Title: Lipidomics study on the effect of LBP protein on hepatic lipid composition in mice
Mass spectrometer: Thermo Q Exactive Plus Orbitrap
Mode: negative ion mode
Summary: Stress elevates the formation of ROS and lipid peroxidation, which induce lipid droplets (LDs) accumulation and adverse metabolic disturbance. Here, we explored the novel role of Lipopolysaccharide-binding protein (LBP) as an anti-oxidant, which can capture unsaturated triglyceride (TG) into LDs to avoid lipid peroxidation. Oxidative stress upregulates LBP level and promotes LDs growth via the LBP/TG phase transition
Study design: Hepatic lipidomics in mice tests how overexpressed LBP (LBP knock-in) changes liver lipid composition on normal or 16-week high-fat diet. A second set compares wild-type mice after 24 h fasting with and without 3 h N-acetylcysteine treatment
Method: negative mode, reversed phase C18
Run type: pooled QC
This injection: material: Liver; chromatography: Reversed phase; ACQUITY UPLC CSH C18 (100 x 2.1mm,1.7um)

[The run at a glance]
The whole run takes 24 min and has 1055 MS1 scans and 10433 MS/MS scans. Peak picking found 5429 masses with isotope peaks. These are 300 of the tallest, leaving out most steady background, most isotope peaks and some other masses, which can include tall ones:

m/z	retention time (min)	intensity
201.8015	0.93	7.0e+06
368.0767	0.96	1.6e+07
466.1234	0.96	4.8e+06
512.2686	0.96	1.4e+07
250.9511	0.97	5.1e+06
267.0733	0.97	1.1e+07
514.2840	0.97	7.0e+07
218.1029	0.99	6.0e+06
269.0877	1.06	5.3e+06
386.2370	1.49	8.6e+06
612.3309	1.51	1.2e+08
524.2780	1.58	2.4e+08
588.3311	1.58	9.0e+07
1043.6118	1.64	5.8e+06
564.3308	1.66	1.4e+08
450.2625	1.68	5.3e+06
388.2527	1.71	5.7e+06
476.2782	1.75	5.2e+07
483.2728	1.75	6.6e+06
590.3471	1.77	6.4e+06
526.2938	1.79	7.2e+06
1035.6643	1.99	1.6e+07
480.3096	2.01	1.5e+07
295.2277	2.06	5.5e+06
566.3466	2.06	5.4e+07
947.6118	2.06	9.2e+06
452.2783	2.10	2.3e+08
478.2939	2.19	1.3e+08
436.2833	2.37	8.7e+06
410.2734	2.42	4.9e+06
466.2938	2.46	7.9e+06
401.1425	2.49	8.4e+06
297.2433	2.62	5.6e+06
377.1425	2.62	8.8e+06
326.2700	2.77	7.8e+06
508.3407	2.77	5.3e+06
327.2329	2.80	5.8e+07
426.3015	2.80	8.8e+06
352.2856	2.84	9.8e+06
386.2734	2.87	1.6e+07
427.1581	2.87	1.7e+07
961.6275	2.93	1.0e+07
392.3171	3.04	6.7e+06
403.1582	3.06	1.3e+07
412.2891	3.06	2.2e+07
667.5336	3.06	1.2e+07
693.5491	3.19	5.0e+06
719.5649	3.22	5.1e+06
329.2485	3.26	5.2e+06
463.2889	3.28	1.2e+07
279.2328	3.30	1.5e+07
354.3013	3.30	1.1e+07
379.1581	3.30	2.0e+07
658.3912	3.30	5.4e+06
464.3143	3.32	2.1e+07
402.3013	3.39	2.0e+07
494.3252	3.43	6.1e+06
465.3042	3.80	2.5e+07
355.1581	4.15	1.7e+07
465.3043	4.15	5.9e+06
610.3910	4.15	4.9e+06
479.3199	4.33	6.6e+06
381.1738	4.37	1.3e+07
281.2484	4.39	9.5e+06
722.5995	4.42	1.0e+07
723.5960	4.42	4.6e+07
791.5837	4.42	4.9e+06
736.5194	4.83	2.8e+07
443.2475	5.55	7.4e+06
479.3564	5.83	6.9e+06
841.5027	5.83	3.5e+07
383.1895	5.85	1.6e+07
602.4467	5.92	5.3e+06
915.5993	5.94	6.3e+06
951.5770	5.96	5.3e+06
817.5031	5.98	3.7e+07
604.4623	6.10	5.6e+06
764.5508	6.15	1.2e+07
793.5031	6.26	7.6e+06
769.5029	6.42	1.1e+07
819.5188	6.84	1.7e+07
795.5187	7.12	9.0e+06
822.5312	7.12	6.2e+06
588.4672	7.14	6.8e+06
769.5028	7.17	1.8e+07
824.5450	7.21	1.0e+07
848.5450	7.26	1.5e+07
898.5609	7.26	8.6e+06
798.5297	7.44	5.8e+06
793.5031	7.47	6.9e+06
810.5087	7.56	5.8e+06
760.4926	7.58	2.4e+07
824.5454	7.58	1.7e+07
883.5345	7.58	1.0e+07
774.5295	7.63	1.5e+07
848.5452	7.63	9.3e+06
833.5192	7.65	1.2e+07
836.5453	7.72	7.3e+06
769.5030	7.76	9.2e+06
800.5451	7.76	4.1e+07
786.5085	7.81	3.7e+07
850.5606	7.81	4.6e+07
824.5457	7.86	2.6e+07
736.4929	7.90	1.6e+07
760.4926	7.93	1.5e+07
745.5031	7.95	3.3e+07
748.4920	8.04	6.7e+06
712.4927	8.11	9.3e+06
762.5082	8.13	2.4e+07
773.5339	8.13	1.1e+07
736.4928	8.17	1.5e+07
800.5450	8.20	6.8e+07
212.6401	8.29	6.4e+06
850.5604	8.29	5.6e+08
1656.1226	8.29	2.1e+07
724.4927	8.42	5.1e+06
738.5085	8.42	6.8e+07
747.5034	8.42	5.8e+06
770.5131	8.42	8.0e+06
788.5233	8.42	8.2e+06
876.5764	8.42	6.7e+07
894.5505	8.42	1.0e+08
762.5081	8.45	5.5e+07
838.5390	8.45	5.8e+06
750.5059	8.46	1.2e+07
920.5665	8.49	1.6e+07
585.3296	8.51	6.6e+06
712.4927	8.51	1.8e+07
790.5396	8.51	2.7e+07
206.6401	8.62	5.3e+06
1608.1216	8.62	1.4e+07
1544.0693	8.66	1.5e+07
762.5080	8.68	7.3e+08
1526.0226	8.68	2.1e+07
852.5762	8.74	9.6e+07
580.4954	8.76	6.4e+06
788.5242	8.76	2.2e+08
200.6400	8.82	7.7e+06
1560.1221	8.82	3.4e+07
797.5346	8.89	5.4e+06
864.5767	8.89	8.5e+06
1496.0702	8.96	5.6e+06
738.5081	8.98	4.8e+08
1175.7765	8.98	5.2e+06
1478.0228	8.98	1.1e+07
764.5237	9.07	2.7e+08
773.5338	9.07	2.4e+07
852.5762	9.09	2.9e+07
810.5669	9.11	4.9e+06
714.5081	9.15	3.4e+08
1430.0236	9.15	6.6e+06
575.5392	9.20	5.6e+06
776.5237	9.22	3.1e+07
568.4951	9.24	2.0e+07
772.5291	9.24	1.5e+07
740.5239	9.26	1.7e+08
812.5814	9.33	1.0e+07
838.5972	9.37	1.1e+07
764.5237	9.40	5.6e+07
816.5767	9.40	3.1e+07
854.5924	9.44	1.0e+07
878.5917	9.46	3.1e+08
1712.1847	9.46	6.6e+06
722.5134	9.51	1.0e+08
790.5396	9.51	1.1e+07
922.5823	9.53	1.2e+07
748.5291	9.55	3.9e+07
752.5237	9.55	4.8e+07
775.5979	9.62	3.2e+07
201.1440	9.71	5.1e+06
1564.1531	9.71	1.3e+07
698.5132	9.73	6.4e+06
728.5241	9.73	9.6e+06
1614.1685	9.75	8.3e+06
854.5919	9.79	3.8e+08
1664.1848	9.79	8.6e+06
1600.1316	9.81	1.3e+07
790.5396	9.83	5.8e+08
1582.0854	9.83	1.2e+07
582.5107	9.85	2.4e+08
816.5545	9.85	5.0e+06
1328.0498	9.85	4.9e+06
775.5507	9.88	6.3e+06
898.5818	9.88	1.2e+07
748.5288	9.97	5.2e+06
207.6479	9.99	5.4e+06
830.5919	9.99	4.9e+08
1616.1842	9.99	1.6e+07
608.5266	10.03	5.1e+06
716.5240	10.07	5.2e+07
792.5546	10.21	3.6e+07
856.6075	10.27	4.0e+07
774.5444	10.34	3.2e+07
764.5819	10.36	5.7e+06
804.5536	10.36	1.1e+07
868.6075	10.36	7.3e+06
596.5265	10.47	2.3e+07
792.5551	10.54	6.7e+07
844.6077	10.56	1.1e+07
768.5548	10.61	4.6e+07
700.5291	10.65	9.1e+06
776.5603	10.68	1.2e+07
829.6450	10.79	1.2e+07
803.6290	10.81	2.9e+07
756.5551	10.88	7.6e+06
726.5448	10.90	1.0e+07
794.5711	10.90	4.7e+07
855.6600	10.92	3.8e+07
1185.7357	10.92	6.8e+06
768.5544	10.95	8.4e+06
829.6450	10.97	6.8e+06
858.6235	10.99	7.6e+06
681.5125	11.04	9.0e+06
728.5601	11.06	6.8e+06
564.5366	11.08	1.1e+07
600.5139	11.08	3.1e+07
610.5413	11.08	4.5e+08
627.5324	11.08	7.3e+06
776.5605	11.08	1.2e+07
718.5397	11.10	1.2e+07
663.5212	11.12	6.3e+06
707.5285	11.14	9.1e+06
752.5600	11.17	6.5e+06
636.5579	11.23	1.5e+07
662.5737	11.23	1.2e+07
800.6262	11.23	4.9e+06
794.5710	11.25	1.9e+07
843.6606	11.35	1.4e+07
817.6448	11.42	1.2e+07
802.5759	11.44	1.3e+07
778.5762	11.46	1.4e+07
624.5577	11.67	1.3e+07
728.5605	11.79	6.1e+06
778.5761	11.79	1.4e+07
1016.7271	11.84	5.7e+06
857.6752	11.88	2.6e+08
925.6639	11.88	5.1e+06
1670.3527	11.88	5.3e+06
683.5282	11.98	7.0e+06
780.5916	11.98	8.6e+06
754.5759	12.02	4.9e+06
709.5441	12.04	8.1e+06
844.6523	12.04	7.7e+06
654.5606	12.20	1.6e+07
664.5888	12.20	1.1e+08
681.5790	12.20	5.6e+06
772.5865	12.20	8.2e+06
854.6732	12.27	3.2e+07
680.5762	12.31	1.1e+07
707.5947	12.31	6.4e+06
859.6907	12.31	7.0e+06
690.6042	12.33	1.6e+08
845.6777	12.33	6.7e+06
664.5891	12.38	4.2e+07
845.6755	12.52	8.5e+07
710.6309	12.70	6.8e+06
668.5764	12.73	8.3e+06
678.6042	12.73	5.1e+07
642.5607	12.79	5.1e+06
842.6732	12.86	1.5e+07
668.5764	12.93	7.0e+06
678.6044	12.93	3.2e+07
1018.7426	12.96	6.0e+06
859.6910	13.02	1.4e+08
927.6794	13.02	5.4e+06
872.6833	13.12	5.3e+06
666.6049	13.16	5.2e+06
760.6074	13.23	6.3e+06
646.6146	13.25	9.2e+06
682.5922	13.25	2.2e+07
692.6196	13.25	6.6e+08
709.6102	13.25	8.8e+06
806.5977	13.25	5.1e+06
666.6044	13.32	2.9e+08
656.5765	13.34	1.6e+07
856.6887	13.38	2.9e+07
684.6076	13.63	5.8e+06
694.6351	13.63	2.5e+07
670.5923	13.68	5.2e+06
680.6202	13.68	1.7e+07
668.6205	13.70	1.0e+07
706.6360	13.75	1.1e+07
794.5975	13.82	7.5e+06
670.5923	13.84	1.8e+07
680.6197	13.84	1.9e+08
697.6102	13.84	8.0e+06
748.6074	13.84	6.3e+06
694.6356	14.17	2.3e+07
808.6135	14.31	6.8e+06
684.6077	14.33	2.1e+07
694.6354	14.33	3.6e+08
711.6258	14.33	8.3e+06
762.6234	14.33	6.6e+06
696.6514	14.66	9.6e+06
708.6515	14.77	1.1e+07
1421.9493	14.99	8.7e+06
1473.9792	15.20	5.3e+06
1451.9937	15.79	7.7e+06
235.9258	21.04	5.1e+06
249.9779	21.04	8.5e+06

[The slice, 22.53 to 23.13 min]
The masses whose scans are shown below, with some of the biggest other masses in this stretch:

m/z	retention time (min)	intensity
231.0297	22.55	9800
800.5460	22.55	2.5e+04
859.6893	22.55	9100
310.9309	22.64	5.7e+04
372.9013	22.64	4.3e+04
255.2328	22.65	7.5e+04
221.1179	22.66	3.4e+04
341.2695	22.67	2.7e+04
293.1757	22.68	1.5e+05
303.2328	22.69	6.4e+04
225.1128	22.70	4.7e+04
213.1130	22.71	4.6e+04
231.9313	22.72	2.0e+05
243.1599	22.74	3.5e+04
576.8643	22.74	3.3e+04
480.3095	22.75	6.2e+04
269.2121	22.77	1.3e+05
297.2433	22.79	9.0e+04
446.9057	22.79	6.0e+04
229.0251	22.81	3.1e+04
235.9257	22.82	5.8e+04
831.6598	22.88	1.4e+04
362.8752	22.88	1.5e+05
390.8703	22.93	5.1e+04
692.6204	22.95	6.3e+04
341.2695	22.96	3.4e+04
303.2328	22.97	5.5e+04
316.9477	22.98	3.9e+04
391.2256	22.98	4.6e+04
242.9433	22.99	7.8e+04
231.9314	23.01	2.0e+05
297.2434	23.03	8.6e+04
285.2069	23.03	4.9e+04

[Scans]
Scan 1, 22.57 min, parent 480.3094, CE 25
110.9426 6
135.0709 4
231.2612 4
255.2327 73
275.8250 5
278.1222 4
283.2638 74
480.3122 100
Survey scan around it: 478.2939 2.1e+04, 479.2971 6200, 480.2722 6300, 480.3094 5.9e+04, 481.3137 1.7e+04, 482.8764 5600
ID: Ranked ion formulas (unconfirmed): C23H47NO7P- 0.78. If right, neutral C23H48NO7P, [M-H]-. Assuming C23H47NO7P-: assigned product ions: 283.2638 C18H35O2-, 255.2327 C16H31O2-.

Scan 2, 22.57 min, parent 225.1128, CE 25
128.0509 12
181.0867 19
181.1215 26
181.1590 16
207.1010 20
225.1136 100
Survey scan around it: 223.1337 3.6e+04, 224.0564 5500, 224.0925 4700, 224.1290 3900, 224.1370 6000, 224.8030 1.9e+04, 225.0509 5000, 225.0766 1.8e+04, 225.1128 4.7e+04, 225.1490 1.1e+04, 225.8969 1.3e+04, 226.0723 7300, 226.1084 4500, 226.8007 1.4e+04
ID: Ion formula probably C12H17O4-. A better scan would help confirm this. The spectrum may be mixed.

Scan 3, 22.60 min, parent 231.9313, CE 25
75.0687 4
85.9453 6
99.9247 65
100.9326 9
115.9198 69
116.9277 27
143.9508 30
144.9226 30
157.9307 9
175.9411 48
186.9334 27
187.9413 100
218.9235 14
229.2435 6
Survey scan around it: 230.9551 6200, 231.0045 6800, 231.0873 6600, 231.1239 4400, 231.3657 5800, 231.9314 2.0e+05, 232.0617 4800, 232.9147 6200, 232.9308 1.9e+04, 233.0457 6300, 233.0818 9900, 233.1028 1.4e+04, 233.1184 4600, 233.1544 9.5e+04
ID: Likely inorganic or metal-containing ion.

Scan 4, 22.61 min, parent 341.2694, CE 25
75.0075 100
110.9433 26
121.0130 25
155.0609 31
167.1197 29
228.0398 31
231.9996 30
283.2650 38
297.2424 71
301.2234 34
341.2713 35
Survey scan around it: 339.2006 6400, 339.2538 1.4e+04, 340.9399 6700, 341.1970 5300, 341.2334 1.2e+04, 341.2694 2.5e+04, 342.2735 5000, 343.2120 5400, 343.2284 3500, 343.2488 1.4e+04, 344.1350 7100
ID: Ion formula probably C20H37O4-. A better scan would help confirm this.

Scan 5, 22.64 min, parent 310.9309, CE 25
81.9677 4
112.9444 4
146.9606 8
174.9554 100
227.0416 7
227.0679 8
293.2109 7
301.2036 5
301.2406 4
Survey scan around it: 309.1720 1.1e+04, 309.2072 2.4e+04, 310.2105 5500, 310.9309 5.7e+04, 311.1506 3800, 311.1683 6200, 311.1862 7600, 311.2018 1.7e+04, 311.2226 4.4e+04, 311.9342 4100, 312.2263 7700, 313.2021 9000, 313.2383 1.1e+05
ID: Likely inorganic or metal-containing ion. The spectrum may be mixed.

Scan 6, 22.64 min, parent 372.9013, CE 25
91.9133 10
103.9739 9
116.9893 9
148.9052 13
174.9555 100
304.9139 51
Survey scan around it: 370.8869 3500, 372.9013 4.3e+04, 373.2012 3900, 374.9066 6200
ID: Likely inorganic or metal-containing ion. A better scan would help confirm this.

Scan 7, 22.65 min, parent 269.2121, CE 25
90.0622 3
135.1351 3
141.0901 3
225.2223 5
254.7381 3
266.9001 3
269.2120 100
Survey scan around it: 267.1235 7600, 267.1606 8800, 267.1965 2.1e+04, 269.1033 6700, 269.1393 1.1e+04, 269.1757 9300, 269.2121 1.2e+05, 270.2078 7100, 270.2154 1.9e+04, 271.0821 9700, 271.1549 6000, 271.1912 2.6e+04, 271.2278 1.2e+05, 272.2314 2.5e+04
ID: Ion formula probably C16H29O3-. A better scan would help confirm this.

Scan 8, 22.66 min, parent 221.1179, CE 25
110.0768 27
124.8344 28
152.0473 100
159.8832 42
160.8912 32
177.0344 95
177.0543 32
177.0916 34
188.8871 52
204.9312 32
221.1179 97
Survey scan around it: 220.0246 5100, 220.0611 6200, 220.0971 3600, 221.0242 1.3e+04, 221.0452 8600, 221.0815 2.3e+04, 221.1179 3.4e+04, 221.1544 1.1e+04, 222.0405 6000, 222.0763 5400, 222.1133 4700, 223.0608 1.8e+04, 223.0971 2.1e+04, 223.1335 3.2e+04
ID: Ion formula probably C13H17O3-. The spectrum may be mixed.

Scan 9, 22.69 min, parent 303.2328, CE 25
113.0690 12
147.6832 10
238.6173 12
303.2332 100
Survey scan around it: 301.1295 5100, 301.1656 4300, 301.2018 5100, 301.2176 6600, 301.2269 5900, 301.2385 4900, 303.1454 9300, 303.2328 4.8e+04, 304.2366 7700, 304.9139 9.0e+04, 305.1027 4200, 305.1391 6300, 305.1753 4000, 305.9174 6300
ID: Ion formula probably C20H31O2-. A better scan would help confirm this.

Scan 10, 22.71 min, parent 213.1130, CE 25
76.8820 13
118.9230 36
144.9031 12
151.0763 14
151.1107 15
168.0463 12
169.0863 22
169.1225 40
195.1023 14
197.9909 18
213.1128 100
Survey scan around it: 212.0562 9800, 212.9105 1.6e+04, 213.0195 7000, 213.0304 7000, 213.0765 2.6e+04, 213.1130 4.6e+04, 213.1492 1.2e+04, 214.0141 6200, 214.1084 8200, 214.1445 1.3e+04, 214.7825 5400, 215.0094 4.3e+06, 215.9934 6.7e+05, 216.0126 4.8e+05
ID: Ion formula probably C11H17O4-. The spectrum may be mixed.

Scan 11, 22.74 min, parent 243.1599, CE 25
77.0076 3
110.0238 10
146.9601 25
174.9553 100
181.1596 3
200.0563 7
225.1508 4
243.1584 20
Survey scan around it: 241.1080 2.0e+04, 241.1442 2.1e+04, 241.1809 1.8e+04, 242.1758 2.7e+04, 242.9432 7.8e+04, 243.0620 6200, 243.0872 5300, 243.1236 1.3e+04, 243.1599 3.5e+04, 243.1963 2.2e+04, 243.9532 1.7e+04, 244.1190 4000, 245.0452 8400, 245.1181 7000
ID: Ion formula probably C13H23O4-. Much of the strong signal is not assigned to this ion. The spectrum may be mixed.

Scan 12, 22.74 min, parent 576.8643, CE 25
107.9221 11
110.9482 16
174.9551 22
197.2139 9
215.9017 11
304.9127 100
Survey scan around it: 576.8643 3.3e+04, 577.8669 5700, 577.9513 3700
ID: Likely inorganic or metal-containing ion. A better scan would help confirm this.

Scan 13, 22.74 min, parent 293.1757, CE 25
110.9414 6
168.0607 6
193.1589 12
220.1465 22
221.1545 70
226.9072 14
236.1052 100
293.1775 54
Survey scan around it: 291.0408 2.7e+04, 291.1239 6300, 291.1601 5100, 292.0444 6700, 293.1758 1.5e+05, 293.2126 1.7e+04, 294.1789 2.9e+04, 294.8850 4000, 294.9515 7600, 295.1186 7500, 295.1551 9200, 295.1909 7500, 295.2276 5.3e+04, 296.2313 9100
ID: Ranked ion formulas (unconfirmed): C17H25O4- 0.78.

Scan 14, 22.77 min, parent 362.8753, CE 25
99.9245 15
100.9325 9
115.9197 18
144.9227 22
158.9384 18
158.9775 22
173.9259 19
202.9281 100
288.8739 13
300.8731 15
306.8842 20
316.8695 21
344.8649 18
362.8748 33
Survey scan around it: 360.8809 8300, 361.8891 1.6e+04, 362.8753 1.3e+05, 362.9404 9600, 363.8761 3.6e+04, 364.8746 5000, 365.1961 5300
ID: Likely inorganic or metal-containing ion.

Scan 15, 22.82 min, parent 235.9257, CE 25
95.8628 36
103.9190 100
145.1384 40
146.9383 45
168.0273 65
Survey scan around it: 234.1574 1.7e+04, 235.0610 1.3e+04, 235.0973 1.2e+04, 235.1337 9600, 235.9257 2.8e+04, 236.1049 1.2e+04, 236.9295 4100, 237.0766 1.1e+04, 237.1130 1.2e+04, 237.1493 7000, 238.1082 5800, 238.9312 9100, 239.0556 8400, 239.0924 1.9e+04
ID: Likely inorganic or metal-containing ion.

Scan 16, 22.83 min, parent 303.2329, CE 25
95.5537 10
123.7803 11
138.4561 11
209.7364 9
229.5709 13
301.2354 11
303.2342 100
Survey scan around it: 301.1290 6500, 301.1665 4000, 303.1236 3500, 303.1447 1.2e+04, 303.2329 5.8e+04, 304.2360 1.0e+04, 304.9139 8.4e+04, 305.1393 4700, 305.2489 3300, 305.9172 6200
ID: Ion formula probably C20H31O2-. A better scan would help confirm this.

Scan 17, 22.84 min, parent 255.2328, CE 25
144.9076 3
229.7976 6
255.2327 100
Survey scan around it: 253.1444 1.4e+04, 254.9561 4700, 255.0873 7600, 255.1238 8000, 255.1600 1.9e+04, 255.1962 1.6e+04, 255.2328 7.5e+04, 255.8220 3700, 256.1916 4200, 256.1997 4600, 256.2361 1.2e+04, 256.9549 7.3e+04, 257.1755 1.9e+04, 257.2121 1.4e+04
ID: Ion formula C16H31O2-; adduct and structure open. Possibly formed in the source.

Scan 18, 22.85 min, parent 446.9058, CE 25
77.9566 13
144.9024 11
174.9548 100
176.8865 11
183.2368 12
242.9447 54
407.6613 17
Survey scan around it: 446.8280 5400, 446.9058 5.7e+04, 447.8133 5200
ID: Likely inorganic or metal-containing ion.

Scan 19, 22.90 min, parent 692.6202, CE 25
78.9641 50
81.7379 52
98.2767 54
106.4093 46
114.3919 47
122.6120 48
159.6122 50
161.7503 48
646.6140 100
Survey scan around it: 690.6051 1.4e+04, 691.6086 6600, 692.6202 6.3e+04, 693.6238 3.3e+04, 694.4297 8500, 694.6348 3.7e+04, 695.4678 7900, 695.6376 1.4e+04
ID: Ion formula probably C43H82NO5-. A better scan would help confirm this. Much of the strong signal is not assigned to this ion.

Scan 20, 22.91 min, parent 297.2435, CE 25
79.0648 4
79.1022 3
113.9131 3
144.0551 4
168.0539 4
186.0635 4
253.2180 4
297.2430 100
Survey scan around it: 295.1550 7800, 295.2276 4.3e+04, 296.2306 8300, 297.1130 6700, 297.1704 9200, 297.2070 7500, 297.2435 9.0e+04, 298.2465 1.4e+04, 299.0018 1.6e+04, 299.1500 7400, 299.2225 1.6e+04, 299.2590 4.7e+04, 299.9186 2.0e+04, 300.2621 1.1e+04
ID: Ion formula C18H33O3-; adduct and structure open. A better scan would help confirm this.

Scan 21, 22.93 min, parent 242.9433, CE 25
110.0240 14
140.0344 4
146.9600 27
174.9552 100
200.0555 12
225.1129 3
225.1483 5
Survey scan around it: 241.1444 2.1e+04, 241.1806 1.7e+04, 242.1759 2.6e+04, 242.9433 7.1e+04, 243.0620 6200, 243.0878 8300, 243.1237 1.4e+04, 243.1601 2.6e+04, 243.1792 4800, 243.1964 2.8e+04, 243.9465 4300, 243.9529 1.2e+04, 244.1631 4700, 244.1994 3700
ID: Likely inorganic or metal-containing ion. The spectrum may be mixed.

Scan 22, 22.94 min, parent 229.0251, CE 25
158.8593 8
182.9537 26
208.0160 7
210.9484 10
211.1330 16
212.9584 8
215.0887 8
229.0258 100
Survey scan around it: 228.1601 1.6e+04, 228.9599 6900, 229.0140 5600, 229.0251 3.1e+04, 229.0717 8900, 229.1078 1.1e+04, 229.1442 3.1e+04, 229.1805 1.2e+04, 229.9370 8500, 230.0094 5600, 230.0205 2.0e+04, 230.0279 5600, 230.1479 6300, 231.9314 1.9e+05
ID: Likely inorganic or metal-containing ion. A better scan would help confirm this. The spectrum may be mixed.

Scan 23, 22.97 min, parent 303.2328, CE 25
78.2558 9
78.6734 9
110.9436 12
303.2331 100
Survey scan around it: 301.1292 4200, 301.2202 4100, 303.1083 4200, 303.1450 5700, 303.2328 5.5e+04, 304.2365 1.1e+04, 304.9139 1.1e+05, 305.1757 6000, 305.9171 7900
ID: Ion formula C20H31O2-; adduct and structure open. Possibly formed in the source.

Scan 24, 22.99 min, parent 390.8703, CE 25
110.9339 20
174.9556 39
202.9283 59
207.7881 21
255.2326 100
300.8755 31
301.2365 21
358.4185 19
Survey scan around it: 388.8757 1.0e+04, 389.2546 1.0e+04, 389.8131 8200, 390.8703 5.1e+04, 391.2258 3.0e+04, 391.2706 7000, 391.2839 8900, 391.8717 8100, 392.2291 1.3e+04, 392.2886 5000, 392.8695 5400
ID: Likely inorganic or metal-containing ion.

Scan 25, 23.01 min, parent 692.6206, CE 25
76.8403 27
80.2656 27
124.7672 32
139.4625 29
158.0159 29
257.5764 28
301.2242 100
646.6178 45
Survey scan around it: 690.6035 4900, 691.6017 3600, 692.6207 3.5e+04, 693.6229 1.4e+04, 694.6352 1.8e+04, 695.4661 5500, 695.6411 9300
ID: Ion formula probably C43H82NO5-.

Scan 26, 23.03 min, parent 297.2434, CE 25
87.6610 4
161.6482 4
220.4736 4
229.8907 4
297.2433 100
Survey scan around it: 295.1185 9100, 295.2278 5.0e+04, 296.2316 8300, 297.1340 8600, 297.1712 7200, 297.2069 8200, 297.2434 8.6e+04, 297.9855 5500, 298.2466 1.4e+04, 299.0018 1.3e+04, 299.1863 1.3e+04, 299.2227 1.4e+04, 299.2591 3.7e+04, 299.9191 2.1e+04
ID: Ion formula C18H33O3-; adduct and structure open. A better scan would help confirm this.

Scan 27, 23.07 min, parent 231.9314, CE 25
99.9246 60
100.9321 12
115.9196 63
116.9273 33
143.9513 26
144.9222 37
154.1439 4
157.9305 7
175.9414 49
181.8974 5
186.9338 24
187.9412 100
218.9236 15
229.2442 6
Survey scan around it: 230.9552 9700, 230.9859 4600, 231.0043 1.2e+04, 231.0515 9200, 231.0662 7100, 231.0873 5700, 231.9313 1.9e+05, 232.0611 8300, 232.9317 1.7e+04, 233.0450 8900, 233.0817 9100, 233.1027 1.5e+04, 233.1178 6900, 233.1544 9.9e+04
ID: Likely inorganic or metal-containing ion.

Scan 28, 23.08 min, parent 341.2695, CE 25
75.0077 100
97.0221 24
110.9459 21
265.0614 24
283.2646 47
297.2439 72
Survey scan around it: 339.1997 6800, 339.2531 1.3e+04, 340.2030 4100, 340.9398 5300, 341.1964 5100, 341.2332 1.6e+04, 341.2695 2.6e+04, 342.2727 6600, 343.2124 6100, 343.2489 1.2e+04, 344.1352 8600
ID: Ion formula probably C20H37O4-. A better scan would help confirm this. The spectrum may be mixed.

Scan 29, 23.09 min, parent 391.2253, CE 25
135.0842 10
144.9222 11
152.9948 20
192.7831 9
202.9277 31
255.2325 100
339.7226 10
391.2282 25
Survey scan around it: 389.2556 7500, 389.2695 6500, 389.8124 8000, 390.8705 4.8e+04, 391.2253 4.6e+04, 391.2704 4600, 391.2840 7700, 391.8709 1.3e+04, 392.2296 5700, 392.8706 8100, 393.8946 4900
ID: Ion formula C19H36O6P-; adduct and structure open. Possibly formed in the source.

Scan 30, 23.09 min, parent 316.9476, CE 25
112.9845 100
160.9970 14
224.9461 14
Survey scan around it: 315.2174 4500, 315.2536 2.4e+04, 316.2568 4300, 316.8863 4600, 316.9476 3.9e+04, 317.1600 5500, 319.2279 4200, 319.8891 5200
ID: Likely inorganic or metal-containing ion. A better scan would help confirm this.

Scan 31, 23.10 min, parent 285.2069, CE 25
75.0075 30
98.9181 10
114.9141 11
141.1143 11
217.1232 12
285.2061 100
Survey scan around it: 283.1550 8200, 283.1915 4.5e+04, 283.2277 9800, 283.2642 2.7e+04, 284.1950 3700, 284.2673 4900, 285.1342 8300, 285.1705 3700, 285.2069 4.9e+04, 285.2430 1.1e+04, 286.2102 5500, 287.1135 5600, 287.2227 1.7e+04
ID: Ion formula probably C16H29O4-.

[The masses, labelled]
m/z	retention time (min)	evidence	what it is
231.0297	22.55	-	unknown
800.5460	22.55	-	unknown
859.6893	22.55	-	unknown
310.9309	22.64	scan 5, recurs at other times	probably an inorganic or metal-containing ion (perhaps background, or a peak's tail)
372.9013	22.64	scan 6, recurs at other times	probably an inorganic or metal-containing ion (perhaps background, or a peak's tail)
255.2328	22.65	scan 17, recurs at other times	probably C16H31O2- (perhaps background, or a peak's tail)
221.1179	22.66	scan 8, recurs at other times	tentatively C13H17O3- (the spectrum may be mixed) (perhaps background, or a peak's tail)
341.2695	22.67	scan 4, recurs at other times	tentatively C20H37O4- (perhaps background, or a peak's tail)
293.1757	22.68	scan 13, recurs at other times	unknown (perhaps background, or a peak's tail)
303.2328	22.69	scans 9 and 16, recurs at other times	tentatively C20H31O2- (perhaps background, or a peak's tail)
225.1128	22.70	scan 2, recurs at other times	tentatively C12H17O4- (the spectrum may be mixed) (perhaps background, or a peak's tail)
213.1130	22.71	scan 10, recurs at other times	tentatively C11H17O4- (the spectrum may be mixed) (perhaps background, or a peak's tail)
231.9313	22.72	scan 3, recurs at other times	probably an inorganic or metal-containing ion (perhaps background, or a peak's tail)
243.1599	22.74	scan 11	tentatively C13H23O4- (the spectrum may be mixed)
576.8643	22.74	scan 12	probably an inorganic or metal-containing ion
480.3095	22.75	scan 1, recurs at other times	unknown (perhaps background, or a peak's tail)
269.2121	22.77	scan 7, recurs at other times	tentatively C16H29O3- (perhaps background, or a peak's tail)
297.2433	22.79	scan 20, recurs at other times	probably C18H33O3- (perhaps background, or a peak's tail)
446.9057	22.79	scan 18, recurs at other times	probably an inorganic or metal-containing ion (perhaps background, or a peak's tail)
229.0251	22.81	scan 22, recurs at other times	probably an inorganic or metal-containing ion (perhaps background, or a peak's tail)
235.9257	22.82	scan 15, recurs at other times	probably an inorganic or metal-containing ion (perhaps background, or a peak's tail)
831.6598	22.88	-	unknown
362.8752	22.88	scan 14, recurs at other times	probably an inorganic or metal-containing ion (perhaps background, or a peak's tail)
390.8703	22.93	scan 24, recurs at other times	probably an inorganic or metal-containing ion (perhaps background, or a peak's tail)
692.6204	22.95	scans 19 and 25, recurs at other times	tentatively C43H82NO5- (the spectrum may be mixed) (perhaps background, or a peak's tail)
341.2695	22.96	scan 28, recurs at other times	tentatively C20H37O4- (the spectrum may be mixed) (perhaps background, or a peak's tail)
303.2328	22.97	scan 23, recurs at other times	probably C20H31O2- (perhaps background, or a peak's tail)
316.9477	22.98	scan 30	probably an inorganic or metal-containing ion
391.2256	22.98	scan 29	probably C19H36O6P-
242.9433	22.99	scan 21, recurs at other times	probably an inorganic or metal-containing ion (perhaps background, or a peak's tail)
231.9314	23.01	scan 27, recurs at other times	probably an inorganic or metal-containing ion (perhaps background, or a peak's tail)
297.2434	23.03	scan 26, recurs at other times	probably C18H33O3- (perhaps background, or a peak's tail)
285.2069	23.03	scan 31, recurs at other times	tentatively C16H29O4- (perhaps background, or a peak's tail)